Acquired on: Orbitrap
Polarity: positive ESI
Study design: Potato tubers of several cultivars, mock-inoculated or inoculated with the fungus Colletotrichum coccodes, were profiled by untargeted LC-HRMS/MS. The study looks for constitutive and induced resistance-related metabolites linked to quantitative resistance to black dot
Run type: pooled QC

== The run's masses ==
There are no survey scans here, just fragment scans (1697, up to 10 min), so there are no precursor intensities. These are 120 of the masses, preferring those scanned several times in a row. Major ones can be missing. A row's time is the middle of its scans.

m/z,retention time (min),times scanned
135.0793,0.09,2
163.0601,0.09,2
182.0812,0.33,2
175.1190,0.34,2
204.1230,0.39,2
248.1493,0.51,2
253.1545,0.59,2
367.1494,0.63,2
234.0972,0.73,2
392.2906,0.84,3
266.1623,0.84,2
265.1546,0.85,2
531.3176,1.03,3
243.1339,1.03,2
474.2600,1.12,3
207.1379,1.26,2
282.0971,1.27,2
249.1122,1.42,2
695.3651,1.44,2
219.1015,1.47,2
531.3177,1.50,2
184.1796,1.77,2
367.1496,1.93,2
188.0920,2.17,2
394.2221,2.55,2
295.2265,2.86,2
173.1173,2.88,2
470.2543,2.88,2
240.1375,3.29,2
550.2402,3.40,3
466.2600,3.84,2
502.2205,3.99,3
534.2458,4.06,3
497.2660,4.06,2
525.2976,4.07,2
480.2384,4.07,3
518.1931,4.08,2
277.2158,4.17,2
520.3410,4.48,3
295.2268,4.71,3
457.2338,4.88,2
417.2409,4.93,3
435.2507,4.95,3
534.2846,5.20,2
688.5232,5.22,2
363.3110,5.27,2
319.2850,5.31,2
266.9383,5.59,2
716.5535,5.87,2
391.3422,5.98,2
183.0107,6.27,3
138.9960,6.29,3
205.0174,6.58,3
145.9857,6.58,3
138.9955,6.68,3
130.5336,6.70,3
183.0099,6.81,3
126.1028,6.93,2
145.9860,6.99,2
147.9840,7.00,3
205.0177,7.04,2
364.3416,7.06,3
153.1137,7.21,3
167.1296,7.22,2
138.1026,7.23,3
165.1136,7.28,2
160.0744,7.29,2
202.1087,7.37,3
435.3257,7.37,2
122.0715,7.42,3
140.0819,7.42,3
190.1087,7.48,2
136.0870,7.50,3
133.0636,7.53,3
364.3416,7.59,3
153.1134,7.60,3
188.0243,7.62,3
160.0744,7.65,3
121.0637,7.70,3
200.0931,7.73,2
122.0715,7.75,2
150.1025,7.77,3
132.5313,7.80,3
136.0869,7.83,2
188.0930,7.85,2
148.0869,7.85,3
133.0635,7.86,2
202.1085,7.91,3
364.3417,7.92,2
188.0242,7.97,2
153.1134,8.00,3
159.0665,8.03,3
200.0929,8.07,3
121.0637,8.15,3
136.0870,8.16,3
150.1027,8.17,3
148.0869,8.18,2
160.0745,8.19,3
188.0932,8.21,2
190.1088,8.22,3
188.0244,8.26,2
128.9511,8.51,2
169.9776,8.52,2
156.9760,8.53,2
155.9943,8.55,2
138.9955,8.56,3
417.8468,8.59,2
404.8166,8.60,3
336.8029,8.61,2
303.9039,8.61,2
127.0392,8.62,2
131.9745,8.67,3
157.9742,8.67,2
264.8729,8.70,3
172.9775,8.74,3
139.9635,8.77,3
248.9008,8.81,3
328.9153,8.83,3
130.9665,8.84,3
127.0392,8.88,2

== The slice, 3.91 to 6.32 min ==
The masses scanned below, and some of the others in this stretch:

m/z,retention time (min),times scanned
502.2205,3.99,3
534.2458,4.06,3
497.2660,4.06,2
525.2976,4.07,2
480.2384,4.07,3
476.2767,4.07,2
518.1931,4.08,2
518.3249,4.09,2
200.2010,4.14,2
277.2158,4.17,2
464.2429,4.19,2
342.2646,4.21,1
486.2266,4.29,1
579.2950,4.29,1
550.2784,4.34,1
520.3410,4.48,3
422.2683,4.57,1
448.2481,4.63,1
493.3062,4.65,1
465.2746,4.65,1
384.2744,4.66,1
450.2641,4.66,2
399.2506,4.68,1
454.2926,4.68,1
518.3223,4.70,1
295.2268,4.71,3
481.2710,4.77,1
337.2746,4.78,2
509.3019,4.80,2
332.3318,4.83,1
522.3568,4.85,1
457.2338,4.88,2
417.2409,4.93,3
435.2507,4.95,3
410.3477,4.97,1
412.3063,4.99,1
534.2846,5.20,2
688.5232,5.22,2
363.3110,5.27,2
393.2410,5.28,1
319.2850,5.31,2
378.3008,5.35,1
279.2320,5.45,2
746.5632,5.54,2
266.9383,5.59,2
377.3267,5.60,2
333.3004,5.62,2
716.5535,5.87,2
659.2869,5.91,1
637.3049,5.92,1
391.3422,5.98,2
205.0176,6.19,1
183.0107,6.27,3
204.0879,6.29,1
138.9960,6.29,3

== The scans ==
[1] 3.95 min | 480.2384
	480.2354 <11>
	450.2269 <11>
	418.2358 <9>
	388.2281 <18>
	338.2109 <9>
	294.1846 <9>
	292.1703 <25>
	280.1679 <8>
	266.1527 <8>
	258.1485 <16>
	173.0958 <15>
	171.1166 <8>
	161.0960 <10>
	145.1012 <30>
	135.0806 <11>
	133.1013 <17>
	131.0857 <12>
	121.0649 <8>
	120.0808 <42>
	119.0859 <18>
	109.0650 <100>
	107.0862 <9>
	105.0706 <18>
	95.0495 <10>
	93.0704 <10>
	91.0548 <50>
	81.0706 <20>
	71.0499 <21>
Composition C28H34NO6+; not identified further. Estimated probability 0.98.
Peaks:
- m/z 480.2354 precursor
- m/z 450.2269 C27H32NO5+
- m/z 388.2281 C26H30NO2+
- m/z 338.2109 C22H28NO2+
- m/z 294.1846 C20H24NO+
- m/z 292.1703 C20H22NO+
- m/z 258.1485 C16H20NO2+
- m/z 173.0958 C12H13O+
- m/z 171.1166 C13H15+
- m/z 161.0960 C11H13O+
- m/z 145.1012 C11H13+
- m/z 135.0806 C9H11O+
- m/z 133.1013 C10H13+
- m/z 131.0857 C10H11+
- m/z 121.0649 C8H9O+
- m/z 120.0808 C8H10N+
- m/z 119.0859 C9H11+
- m/z 109.0650 C7H9O+
- m/z 107.0862 C8H11+
- m/z 105.0706 C8H9+
- m/z 95.0495 C6H7O+
- m/z 93.0704 C7H9+
- m/z 91.0548 C7H7+
- m/z 81.0706 C6H9+
- m/z 71.0499 C4H7O+
Candidates, with the chance of each:
- CC1CC=CC2C3OC3(C)C(C)C3C(Cc4ccccc4)NC(=O)C23OC(=O)OCCC(C)(O)C1=O as [M+H-H2O]+: 0.10
- CC1C=COC(=O)OC23C(O)=NC(Cc4ccccc4)C2C(C)C2(C)OC2C3C=CCC(C)C1=O as [M+H]+: 0.07
- not listed: 0.83

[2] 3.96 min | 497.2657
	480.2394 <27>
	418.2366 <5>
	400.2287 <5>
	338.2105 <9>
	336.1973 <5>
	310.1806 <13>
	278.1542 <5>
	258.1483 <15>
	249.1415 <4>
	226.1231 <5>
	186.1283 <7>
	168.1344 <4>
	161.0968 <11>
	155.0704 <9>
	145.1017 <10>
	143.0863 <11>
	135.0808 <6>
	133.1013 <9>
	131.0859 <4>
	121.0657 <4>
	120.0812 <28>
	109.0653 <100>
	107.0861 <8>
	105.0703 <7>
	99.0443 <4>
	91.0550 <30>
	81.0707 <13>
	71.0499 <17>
C28H37N2O6+; most likely C28H33NO6 as [M+NH4]+. No structure assigned. Estimated probability 0.98.
Peaks:
- m/z 480.2394 C28H34NO6+
- m/z 400.2287 C27H30NO2+
- m/z 336.1973 C22H26NO2+
- m/z 310.1806 C20H24NO2+
- m/z 278.1542 C19H20NO+
- m/z 258.1483 C16H20NO2+
- m/z 226.1231 C15H16NO+
- m/z 186.1283 C13H16N+
- m/z 161.0968 C11H13O+
- m/z 155.0704 C8H11O3+
- m/z 145.1017 C11H13+
- m/z 143.0863 C11H11+
- m/z 135.0808 C9H11O+
- m/z 133.1013 C10H13+
- m/z 131.0859 C10H11+
- m/z 120.0812 C8H10N+
- m/z 109.0653 C7H9O+
- m/z 107.0861 C8H11+
- m/z 105.0703 C8H9+
- m/z 99.0443 C5H7O2+
- m/z 91.0550 C7H7+
- m/z 81.0707 C6H9+
- m/z 71.0499 C4H7O+
Candidates for C28H33NO6 [M+NH4]+, with the chance of each:
- CC1C=COC(=O)OC23C(O)=NC(Cc4ccccc4)C2C(C)C2(C)OC2C3C=CCC(C)C1=O: 0.28
- not listed: 0.72

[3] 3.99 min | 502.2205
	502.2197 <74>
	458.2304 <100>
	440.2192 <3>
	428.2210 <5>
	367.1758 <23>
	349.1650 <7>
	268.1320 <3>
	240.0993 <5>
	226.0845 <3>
Comes out with scan 2, and together they fit one molecule, C28H33NO6, as [M+NH4]+ there and [M+Na]+ here. That would make the ion C28H33NNaO6+.
Peaks:
- m/z 502.2197 precursor
- m/z 458.2304 C27H33NNaO4+
- m/z 440.2192 C27H31NNaO3+
- m/z 428.2210 C26H31NNaO3+
- m/z 367.1758 C20H26NNaO4+•
- m/z 349.1650 C19H25O6+
- m/z 268.1320 C15H19NNaO2+
- m/z 240.0993 C13H15NNaO2+

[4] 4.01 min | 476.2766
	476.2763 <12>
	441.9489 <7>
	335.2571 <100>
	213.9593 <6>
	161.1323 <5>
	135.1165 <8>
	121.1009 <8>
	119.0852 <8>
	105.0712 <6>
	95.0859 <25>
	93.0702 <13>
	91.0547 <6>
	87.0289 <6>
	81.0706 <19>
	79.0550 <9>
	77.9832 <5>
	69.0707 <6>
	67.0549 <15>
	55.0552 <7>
LPE 18:3, C23H42NO7P, [M+H]+; lysophosphatidylethanolamine by its class-specific fragments.
Peaks:
- m/z 476.2763 precursor
- m/z 161.1323 C12H17+
- m/z 135.1165 C10H15+
- m/z 121.1009 C9H13+
- m/z 119.0852 C9H11+
- m/z 95.0859 C7H11+
- m/z 93.0702 C7H9+
- m/z 91.0547 C7H7+
- m/z 81.0706 C6H9+
- m/z 79.0550 C6H7+
- m/z 69.0707 C5H9+
- m/z 67.0549 C5H7+
- m/z 55.0552 C4H7+

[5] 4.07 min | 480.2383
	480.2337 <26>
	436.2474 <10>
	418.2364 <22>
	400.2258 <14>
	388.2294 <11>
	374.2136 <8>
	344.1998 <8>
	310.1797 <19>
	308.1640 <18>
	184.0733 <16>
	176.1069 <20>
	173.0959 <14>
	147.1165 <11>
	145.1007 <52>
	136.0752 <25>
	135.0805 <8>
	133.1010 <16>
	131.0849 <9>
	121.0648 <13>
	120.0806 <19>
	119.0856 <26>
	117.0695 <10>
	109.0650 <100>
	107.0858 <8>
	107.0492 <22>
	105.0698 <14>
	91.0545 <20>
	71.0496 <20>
Comes out with scan 2, and the two masses fit one molecule, C28H33NO6, as [M+NH4]+ there and [M+H]+ here. That would make the ion C28H34NO6+.
Peaks:
- m/z 480.2337 precursor
- m/z 436.2474 C27H34NO4+
- m/z 400.2258 C24H32O5+•
- m/z 388.2294 C26H30NO2+
- m/z 374.2136 C25H28NO2+
- m/z 310.1797 C20H24NO2+
- m/z 308.1640 C20H22NO2+
- m/z 176.1069 C11H14NO+
- m/z 173.0959 C12H13O+
- m/z 147.1165 C11H15+
- m/z 145.1007 C11H13+
- m/z 136.0752 C8H10NO+
- m/z 135.0805 C9H11O+
- m/z 133.1010 C10H13+
- m/z 131.0849 C10H11+
- m/z 121.0648 C8H9O+
- m/z 120.0806 C8H10N+
- m/z 119.0856 C9H11+
- m/z 117.0695 C9H9+
- m/z 109.0650 C7H9O+
- m/z 107.0858 C8H11+
- m/z 107.0492 C7H7O+
- m/z 105.0698 C8H9+
- m/z 91.0545 C7H7+
- m/z 71.0496 C4H7O+

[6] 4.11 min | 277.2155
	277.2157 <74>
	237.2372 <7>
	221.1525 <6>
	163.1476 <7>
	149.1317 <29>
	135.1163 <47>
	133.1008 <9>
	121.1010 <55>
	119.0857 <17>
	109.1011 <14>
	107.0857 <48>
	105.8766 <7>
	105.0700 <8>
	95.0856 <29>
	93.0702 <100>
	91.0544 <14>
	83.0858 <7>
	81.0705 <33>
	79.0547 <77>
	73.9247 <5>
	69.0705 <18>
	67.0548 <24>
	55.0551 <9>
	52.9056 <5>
Composition C18H29O2+; not identified further. Estimated probability 1.00. Class: Fatty Acyls.
Peaks:
- m/z 277.2157 precursor
- m/z 163.1476 C12H19+
- m/z 135.1163 C10H15+
- m/z 133.1008 C10H13+
- m/z 121.1010 C9H13+
- m/z 119.0857 C9H11+
- m/z 109.1011 C8H13+
- m/z 107.0857 C8H11+
- m/z 105.0700 C8H9+
- m/z 95.0856 C7H11+
- m/z 93.0702 C7H9+
- m/z 91.0544 C7H7+
- m/z 83.0858 C6H11+
- m/z 81.0705 C6H9+
- m/z 79.0547 C6H7+
- m/z 69.0705 C5H9+
- m/z 67.0548 C5H7+
- m/z 55.0551 C4H7+

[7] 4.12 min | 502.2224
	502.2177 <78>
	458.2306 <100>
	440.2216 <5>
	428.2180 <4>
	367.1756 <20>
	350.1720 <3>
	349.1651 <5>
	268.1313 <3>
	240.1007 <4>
Comes out with scan 2, and together they fit one molecule, C28H33NO6, as [M+NH4]+ there and [M+Na]+ here. So this ion is probably C28H33NNaO6+.
Peaks:
- m/z 502.2177 precursor
- m/z 458.2306 C27H33NNaO4+
- m/z 440.2216 C27H31NNaO3+
- m/z 367.1756 C20H26NNaO4+•
- m/z 349.1651 C19H25O6+
- m/z 268.1313 C15H19NNaO2+
- m/z 240.1007 C13H15NNaO2+

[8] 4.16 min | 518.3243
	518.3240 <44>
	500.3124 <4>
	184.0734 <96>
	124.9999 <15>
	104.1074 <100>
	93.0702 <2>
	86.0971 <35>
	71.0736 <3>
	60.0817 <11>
Fragments are those of a lysophosphatidylcholine. Mass fits LPC 18:3, C26H48NO7P, as [M+H]+.
Peaks:
- m/z 518.3240 precursor
- m/z 500.3124 C26H47NO6P+
- m/z 184.0734 C5H15NO4P+
- m/z 124.9999 C2H6O4P+
- m/z 104.1074 C5H14NO+
- m/z 86.0971 C5H12N+
- m/z 60.0817 C3H10N+

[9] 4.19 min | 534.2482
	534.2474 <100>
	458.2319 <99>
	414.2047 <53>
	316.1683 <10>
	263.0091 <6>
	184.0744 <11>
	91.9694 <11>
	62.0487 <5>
C29H37NNaO7+; most likely C29H37NO7 as [M+Na]+. No structure assigned. Estimated probability 0.96.
Peaks:
- m/z 534.2474 precursor
- m/z 414.2047 C25H29NNaO3+
- m/z 316.1683 C20H23NNaO+

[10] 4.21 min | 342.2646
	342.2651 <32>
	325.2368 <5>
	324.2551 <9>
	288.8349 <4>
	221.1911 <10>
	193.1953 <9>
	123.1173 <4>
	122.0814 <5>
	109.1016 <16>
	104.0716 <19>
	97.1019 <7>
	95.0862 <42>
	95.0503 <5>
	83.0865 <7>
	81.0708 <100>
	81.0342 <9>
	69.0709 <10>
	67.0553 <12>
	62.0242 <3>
Composition C19H36NO4+; not identified further. Estimated probability 1.00.
Peaks:
- m/z 342.2651 precursor
- m/z 325.2368 C19H33O4+
- m/z 324.2551 C19H34NO3+
- m/z 221.1911 C15H25O+
- m/z 193.1953 C14H25+
- m/z 123.1173 C9H15+
- m/z 122.0814 C4H12NO3+
- m/z 109.1016 C8H13+
- m/z 104.0716 C4H10NO2+
- m/z 97.1019 C7H13+
- m/z 95.0862 C7H11+
- m/z 95.0503 C6H7O+
- m/z 83.0865 C6H11+
- m/z 81.0708 C6H9+
- m/z 81.0342 C5H5O+
- m/z 69.0709 C5H9+
- m/z 67.0553 C5H7+

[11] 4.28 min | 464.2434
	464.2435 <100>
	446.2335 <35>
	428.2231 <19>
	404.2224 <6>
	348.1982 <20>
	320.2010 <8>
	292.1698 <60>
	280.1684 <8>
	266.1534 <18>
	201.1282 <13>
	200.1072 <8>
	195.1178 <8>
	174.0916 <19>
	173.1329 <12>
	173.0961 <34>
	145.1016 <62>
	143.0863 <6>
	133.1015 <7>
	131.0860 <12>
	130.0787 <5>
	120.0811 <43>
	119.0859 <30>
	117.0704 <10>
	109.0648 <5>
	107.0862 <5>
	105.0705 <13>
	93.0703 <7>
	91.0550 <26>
Composition C28H34NO5+; not identified further. Estimated probability 1.00.
Peaks:
- m/z 464.2435 precursor
- m/z 446.2335 C28H32NO4+
- m/z 428.2231 C28H30NO3+
- m/z 404.2224 C26H30NO3+
- m/z 320.2010 C22H26NO+
- m/z 292.1698 C20H22NO+
- m/z 280.1684 C16H24O4+•
- m/z 266.1534 C18H20NO+
- m/z 201.1282 C14H17O+
- m/z 200.1072 C13H14NO+
- m/z 195.1178 C15H15+
- m/z 174.0916 C11H12NO+
- m/z 173.1329 C13H17+
- m/z 173.0961 C12H13O+
- m/z 145.1016 C11H13+
- m/z 143.0863 C11H11+
- m/z 133.1015 C10H13+
- m/z 131.0860 C10H11+
- m/z 120.0811 C8H10N+
- m/z 119.0859 C9H11+
- m/z 117.0704 C9H9+
- m/z 109.0648 C7H9O+
- m/z 107.0862 C8H11+
- m/z 105.0705 C8H9+
- m/z 93.0703 C7H9+
- m/z 91.0550 C7H7+

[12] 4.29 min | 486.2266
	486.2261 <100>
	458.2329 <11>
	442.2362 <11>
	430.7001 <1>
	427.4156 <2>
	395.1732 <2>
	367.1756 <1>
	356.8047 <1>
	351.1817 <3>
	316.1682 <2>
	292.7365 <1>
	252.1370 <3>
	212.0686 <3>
Composition C28H33NNaO5+; not identified further. Another ion of the same compound would help confirm this. Estimated probability 0.95.
Peaks:
- m/z 486.2261 precursor
- m/z 458.2329 C27H33NNaO4+
- m/z 442.2362 C27H33NNaO3+
- m/z 395.1732 C23H25NO5+•
- m/z 367.1756 C20H26NNaO4+•
- m/z 351.1817 C20H26NNaO3+•
- m/z 316.1682 C20H23NNaO+
- m/z 252.1370 C15H19NNaO+
- m/z 212.0686 C11H11NNaO2+

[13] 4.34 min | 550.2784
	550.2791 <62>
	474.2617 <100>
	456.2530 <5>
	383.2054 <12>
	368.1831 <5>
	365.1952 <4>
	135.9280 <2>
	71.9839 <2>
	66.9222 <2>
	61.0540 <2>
C30H41NNaO7+; most likely C30H41NO7 as [M+Na]+. No structure assigned. Estimated probability 0.95.
Peaks:
- m/z 550.2791 precursor
- m/z 474.2617 C28H37NNaO4+
- m/z 383.2054 C18H32NaO7+
- m/z 368.1831 C20H27NNaO4+

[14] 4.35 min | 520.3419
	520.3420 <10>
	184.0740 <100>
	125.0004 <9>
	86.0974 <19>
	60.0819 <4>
LPC 18:2, C26H50NO7P, [M+H]+ (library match). The chain is known only by its carbons and double bonds.
Peaks:
- m/z 520.3420 precursor
- m/z 184.0740 C5H15NO4P+
- m/z 125.0004 C2H6O4P+
- m/z 86.0974 C5H12N+

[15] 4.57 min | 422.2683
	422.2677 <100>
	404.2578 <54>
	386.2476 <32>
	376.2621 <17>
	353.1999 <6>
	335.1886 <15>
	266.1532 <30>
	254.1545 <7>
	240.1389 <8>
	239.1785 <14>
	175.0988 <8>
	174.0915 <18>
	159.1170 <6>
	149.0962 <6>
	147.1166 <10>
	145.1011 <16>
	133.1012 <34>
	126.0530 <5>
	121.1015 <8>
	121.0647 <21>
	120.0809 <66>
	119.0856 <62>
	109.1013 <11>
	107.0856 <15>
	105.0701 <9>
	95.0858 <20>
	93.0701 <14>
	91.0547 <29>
Composition C27H36NO3+; not identified further. Estimated probability 1.00.
Peaks:
- m/z 422.2677 precursor
- m/z 404.2578 C27H34NO2+
- m/z 386.2476 C27H32NO+
- m/z 335.1886 C22H25NO2+•
- m/z 254.1545 C17H20NO+
- m/z 240.1389 C16H18NO+
- m/z 175.0988 C11H13NO+•
- m/z 174.0915 C11H12NO+
- m/z 159.1170 C12H15+
- m/z 149.0962 C10H13O+
- m/z 147.1166 C11H15+
- m/z 145.1011 C11H13+
- m/z 133.1012 C10H13+
- m/z 121.1015 C9H13+
- m/z 121.0647 C8H9O+
- m/z 120.0809 C8H10N+
- m/z 119.0856 C9H11+
- m/z 109.1013 C8H13+
- m/z 107.0856 C8H11+
- m/z 105.0701 C8H9+
- m/z 95.0858 C7H11+
- m/z 93.0701 C7H9+
- m/z 91.0547 C7H7+

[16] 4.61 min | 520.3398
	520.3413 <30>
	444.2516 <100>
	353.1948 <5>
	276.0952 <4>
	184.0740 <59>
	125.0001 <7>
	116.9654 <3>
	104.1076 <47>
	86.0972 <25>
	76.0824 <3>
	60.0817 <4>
lysophosphatidylcholine; LPC 18:2; C26H50NO7P; [M+H]+. Double-bond position and branching are not determined.
Peaks:
- m/z 520.3413 precursor
- m/z 184.0740 C5H15NO4P+
- m/z 125.0001 C2H6O4P+
- m/z 104.1076 C5H14NO+
- m/z 86.0972 C5H12N+
- m/z 60.0817 C3H10N+

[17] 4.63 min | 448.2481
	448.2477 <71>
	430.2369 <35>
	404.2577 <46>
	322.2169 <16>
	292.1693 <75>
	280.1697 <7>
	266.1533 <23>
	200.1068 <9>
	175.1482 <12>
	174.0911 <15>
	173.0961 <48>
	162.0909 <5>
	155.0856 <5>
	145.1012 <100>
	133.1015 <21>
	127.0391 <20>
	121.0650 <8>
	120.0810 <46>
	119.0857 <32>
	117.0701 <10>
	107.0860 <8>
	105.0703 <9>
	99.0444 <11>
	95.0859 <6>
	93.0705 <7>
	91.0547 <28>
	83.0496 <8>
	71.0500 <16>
Composition C28H34NO4+; not identified further. Estimated probability 1.00.
Peaks:
- m/z 448.2477 precursor
- m/z 430.2369 C28H32NO3+
- m/z 404.2577 C27H34NO2+
- m/z 322.2169 C22H28NO+
- m/z 292.1693 C20H22NO+
- m/z 280.1697 C19H22NO+
- m/z 266.1533 C18H20NO+
- m/z 200.1068 C13H14NO+
- m/z 175.1482 C13H19+
- m/z 174.0911 C11H12NO+
- m/z 173.0961 C12H13O+
- m/z 162.0909 C10H12NO+
- m/z 155.0856 C12H11+
- m/z 145.1012 C11H13+
- m/z 133.1015 C10H13+
- m/z 127.0391 C6H7O3+
- m/z 121.0650 C8H9O+
- m/z 120.0810 C8H10N+
- m/z 119.0857 C9H11+
- m/z 117.0701 C9H9+
- m/z 107.0860 C8H11+
- m/z 105.0703 C8H9+
- m/z 99.0444 C5H7O2+
- m/z 95.0859 C7H11+
- m/z 93.0705 C7H9+
- m/z 91.0547 C7H7+
- m/z 83.0496 C5H7O+
- m/z 71.0500 C4H7O+

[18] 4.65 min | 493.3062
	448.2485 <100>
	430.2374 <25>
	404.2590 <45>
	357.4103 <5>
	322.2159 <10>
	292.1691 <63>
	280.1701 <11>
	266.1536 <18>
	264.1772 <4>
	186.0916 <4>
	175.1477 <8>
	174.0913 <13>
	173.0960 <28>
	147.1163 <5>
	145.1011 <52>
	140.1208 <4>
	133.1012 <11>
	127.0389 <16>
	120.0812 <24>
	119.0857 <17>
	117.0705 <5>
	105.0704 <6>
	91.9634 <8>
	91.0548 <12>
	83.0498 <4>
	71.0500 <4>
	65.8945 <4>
Composition C30H41N2O4+; not identified further. Estimated probability 0.99.
Peaks:
- m/z 448.2485 C28H34NO4+
- m/z 430.2374 C28H32NO3+
- m/z 404.2590 C27H34NO2+
- m/z 322.2159 C22H28NO+
- m/z 292.1691 C20H22NO+
- m/z 280.1701 C19H22NO+
- m/z 266.1536 C18H20NO+
- m/z 186.0916 C12H12NO+
- m/z 175.1477 C13H19+
- m/z 174.0913 C11H12NO+
- m/z 173.0960 C12H13O+
- m/z 147.1163 C11H15+
- m/z 145.1011 C11H13+
- m/z 133.1012 C10H13+
- m/z 127.0389 C6H7O3+
- m/z 120.0812 C8H10N+
- m/z 119.0857 C9H11+
- m/z 117.0705 C9H9+
- m/z 105.0704 C8H9+
- m/z 91.0548 C7H7+
- m/z 83.0498 C5H7O+

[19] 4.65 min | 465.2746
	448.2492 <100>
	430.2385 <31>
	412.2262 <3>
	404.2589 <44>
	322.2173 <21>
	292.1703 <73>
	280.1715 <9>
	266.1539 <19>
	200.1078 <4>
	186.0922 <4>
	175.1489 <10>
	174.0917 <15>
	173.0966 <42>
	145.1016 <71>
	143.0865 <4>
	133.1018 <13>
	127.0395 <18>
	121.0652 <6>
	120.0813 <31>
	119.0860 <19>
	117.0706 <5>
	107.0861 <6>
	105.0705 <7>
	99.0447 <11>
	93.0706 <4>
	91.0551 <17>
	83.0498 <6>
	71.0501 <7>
Composition C28H37N2O4+; not identified further. Estimated probability 1.00.
Peaks:
- m/z 448.2492 C28H34NO4+
- m/z 430.2385 C28H32NO3+
- m/z 404.2589 C27H34NO2+
- m/z 322.2173 C22H28NO+
- m/z 292.1703 C20H22NO+
- m/z 266.1539 C18H20NO+
- m/z 200.1078 C13H14NO+
- m/z 175.1489 C13H19+
- m/z 174.0917 C11H12NO+
- m/z 173.0966 C12H13O+
- m/z 145.1016 C11H13+
- m/z 143.0865 C11H11+
- m/z 133.1018 C10H13+
- m/z 127.0395 C6H7O3+
- m/z 121.0652 C8H9O+
- m/z 120.0813 C8H10N+
- m/z 119.0860 C9H11+
- m/z 117.0706 C9H9+
- m/z 107.0861 C8H11+
- m/z 105.0705 C8H9+
- m/z 99.0447 C5H7O2+
- m/z 91.0551 C7H7+
- m/z 83.0498 C5H7O+
- m/z 71.0501 C4H7O+
Candidates for C28H33NO4 [M+NH4]+, with the chance of each:
- arthriniumnin A, CC1=CCC(=O)OC23C(=O)NC(Cc4ccccc4)C2C(C)C(C)=CC3C=CCC(C)C1=O: 0.22
- not listed: 0.78

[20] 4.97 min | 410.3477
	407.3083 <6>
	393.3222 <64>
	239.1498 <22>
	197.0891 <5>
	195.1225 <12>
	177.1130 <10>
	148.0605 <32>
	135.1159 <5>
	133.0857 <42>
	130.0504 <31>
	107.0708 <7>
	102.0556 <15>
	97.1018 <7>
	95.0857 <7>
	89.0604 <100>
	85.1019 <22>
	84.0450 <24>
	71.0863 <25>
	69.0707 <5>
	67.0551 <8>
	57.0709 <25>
Composition C21H48NO6+; not identified further. Estimated probability 0.99.
Peaks:
- m/z 393.3222 C21H45O6+
- m/z 239.1498 C10H23O6+
- m/z 195.1225 C8H19O5+
- m/z 107.0708 C4H11O3+
- m/z 97.1018 C7H13+
- m/z 95.0857 C7H11+
- m/z 85.1019 C6H13+
- m/z 71.0863 C5H11+
- m/z 69.0707 C5H9+
- m/z 67.0551 C5H7+
- m/z 57.0709 C4H9+

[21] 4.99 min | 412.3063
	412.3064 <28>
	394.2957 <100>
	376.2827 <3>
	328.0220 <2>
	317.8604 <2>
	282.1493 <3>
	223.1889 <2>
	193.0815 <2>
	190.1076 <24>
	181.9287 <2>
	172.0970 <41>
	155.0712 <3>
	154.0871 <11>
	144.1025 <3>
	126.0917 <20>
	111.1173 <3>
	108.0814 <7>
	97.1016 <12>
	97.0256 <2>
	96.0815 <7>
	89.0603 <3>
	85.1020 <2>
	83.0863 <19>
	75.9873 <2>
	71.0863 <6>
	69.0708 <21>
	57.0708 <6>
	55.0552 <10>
Formula C23H41NO5 ([M+H]+), rings plus double bonds: 4. No structure assigned.
Peaks:
- m/z 412.3064 precursor
- m/z 394.2957 C23H40NO4+
- m/z 190.1076 C8H16NO4+
- m/z 172.0970 C8H14NO3+
- m/z 154.0871 C8H12NO2+
- m/z 126.0917 C7H12NO+
- m/z 108.0814 C7H10N+
- m/z 97.1016 C7H13+
- m/z 96.0815 C6H10N+
- m/z 83.0863 C6H11+
- m/z 71.0863 C5H11+
- m/z 69.0708 C5H9+
- m/z 57.0708 C4H9+
- m/z 55.0552 C4H7+

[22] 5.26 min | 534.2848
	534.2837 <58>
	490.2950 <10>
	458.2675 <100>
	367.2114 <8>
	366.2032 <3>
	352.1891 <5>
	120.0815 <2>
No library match. Formula candidates: C32H40NO6+ 0.71. Top candidate: [M+H]+ of C32H39NO6. Assuming C32H40NO6+: assigned ions: 490.2950 C31H40NO4+, 367.2114 C20H31O6+. Losses from the precursor: CO2 to 490.2950.

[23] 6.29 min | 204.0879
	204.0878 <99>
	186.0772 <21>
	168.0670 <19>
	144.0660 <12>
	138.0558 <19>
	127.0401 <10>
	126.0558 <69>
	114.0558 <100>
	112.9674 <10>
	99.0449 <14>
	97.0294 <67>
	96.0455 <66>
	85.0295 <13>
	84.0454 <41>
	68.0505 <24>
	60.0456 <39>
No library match. Formula: undetermined. Losses from the precursor: H2O to 186.0772, 2 H2O to 168.0670, C2H4O2 to 144.0660. Low-mass fragments fit 144.0660 C6H10NO3+, 138.0558 C7H8NO2+, 126.0558 C6H8NO2+, 114.0558 C5H8NO2+, 99.0449 C5H7O2+.

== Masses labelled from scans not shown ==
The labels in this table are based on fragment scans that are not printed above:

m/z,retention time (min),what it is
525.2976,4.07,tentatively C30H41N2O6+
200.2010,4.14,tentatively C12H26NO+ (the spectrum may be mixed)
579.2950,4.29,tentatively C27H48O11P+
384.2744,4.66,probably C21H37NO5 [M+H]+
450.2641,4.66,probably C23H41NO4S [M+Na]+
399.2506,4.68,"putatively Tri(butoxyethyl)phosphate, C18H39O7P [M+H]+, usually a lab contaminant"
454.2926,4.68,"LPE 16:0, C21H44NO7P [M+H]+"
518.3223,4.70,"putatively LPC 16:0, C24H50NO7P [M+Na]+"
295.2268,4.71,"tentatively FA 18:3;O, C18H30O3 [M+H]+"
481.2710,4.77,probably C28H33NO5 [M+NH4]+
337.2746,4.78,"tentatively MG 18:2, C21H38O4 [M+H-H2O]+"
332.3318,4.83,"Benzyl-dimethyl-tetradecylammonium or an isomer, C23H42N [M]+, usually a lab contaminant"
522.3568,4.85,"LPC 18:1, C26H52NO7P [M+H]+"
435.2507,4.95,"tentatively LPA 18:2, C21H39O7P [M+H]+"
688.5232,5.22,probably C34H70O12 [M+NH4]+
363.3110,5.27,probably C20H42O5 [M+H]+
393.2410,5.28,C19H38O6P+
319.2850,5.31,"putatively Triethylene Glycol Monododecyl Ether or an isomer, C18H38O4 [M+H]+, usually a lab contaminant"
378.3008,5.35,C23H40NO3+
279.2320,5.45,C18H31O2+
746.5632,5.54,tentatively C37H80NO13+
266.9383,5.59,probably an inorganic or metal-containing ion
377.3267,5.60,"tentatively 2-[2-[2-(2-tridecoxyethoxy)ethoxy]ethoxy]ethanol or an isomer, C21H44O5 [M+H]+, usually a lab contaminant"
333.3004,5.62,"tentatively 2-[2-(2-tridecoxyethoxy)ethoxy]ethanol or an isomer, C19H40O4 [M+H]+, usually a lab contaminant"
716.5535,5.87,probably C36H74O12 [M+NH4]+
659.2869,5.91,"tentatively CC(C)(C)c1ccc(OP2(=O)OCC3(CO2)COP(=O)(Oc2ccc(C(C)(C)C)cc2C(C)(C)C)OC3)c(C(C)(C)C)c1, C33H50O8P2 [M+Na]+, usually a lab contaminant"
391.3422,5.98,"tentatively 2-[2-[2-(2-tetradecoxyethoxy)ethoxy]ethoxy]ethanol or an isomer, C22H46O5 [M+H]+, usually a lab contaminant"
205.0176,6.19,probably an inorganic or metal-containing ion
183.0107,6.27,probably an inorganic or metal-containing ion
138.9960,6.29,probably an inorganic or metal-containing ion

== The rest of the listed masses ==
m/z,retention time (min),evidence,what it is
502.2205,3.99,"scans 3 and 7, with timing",probably [M+Na]+ of the molecule that gives 497.2660 (C28H33NO6)
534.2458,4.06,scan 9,probably C29H37NO7 [M+Na]+
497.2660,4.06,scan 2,probably C28H33NO6 [M+NH4]+
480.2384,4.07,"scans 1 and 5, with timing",probably [M+H]+ of the molecule that gives 497.2660 (C28H33NO6)
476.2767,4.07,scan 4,"LPE 18:3, C23H42NO7P [M+H]+"
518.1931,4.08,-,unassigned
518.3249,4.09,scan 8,"LPC 18:3, C26H48NO7P [M+H]+"
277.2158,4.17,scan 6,C18H29O2+
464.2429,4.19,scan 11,C28H34NO5+
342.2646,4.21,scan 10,C19H36NO4+
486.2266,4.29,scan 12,probably C28H33NNaO5+
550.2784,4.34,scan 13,probably C30H41NO7 [M+Na]+
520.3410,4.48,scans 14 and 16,"putatively LPC 18:2, C26H50NO7P [M+H]+"
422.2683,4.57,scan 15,C27H36NO3+
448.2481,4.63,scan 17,C28H34NO4+
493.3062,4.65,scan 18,C30H41N2O4+
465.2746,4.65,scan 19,C28H37N2O4+
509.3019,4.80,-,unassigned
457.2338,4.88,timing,probably [M+Na]+ of the molecule that gives 435.2507 (tentatively LPA 18:2)
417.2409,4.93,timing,probably [M+H-H2O]+ of the molecule that gives 435.2507 (tentatively LPA 18:2)
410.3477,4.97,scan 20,C21H48NO6+
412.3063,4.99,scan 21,probably C23H41NO5 [M+H]+
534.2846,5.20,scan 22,unassigned
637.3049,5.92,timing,"probably [M+H]+ of the molecule that gives 659.2869 (C33H50O8P2), usually a lab contaminant"
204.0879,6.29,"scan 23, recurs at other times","unassigned (perhaps background, or a peak's tail)"

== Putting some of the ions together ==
- At 4.06 min, 3 masses probably come from one molecule, C28H33NO6: 497.2660 [M+NH4]+, 480.2384 [M+H]+ and 502.2205 [M+Na]+.
- At 4.95 min, 3 masses probably come from one molecule, tentatively LPA 18:2 (C21H39O7P): 435.2507 [M+H]+, 457.2338 [M+Na]+ and 417.2409 [M+H-H2O]+.
- At 5.91 min, 2 masses probably come from one molecule, tentatively CC(C)(C)c1ccc(OP2(=O)OCC3(CO2)COP(=O)(Oc2ccc(C(C)(C)C)cc2C(C)(C)C)OC3)c(C(C)(C)C)c1 (C33H50O8P2), usually a lab contaminant: 659.2869 [M+Na]+ and 637.3049 [M+H]+.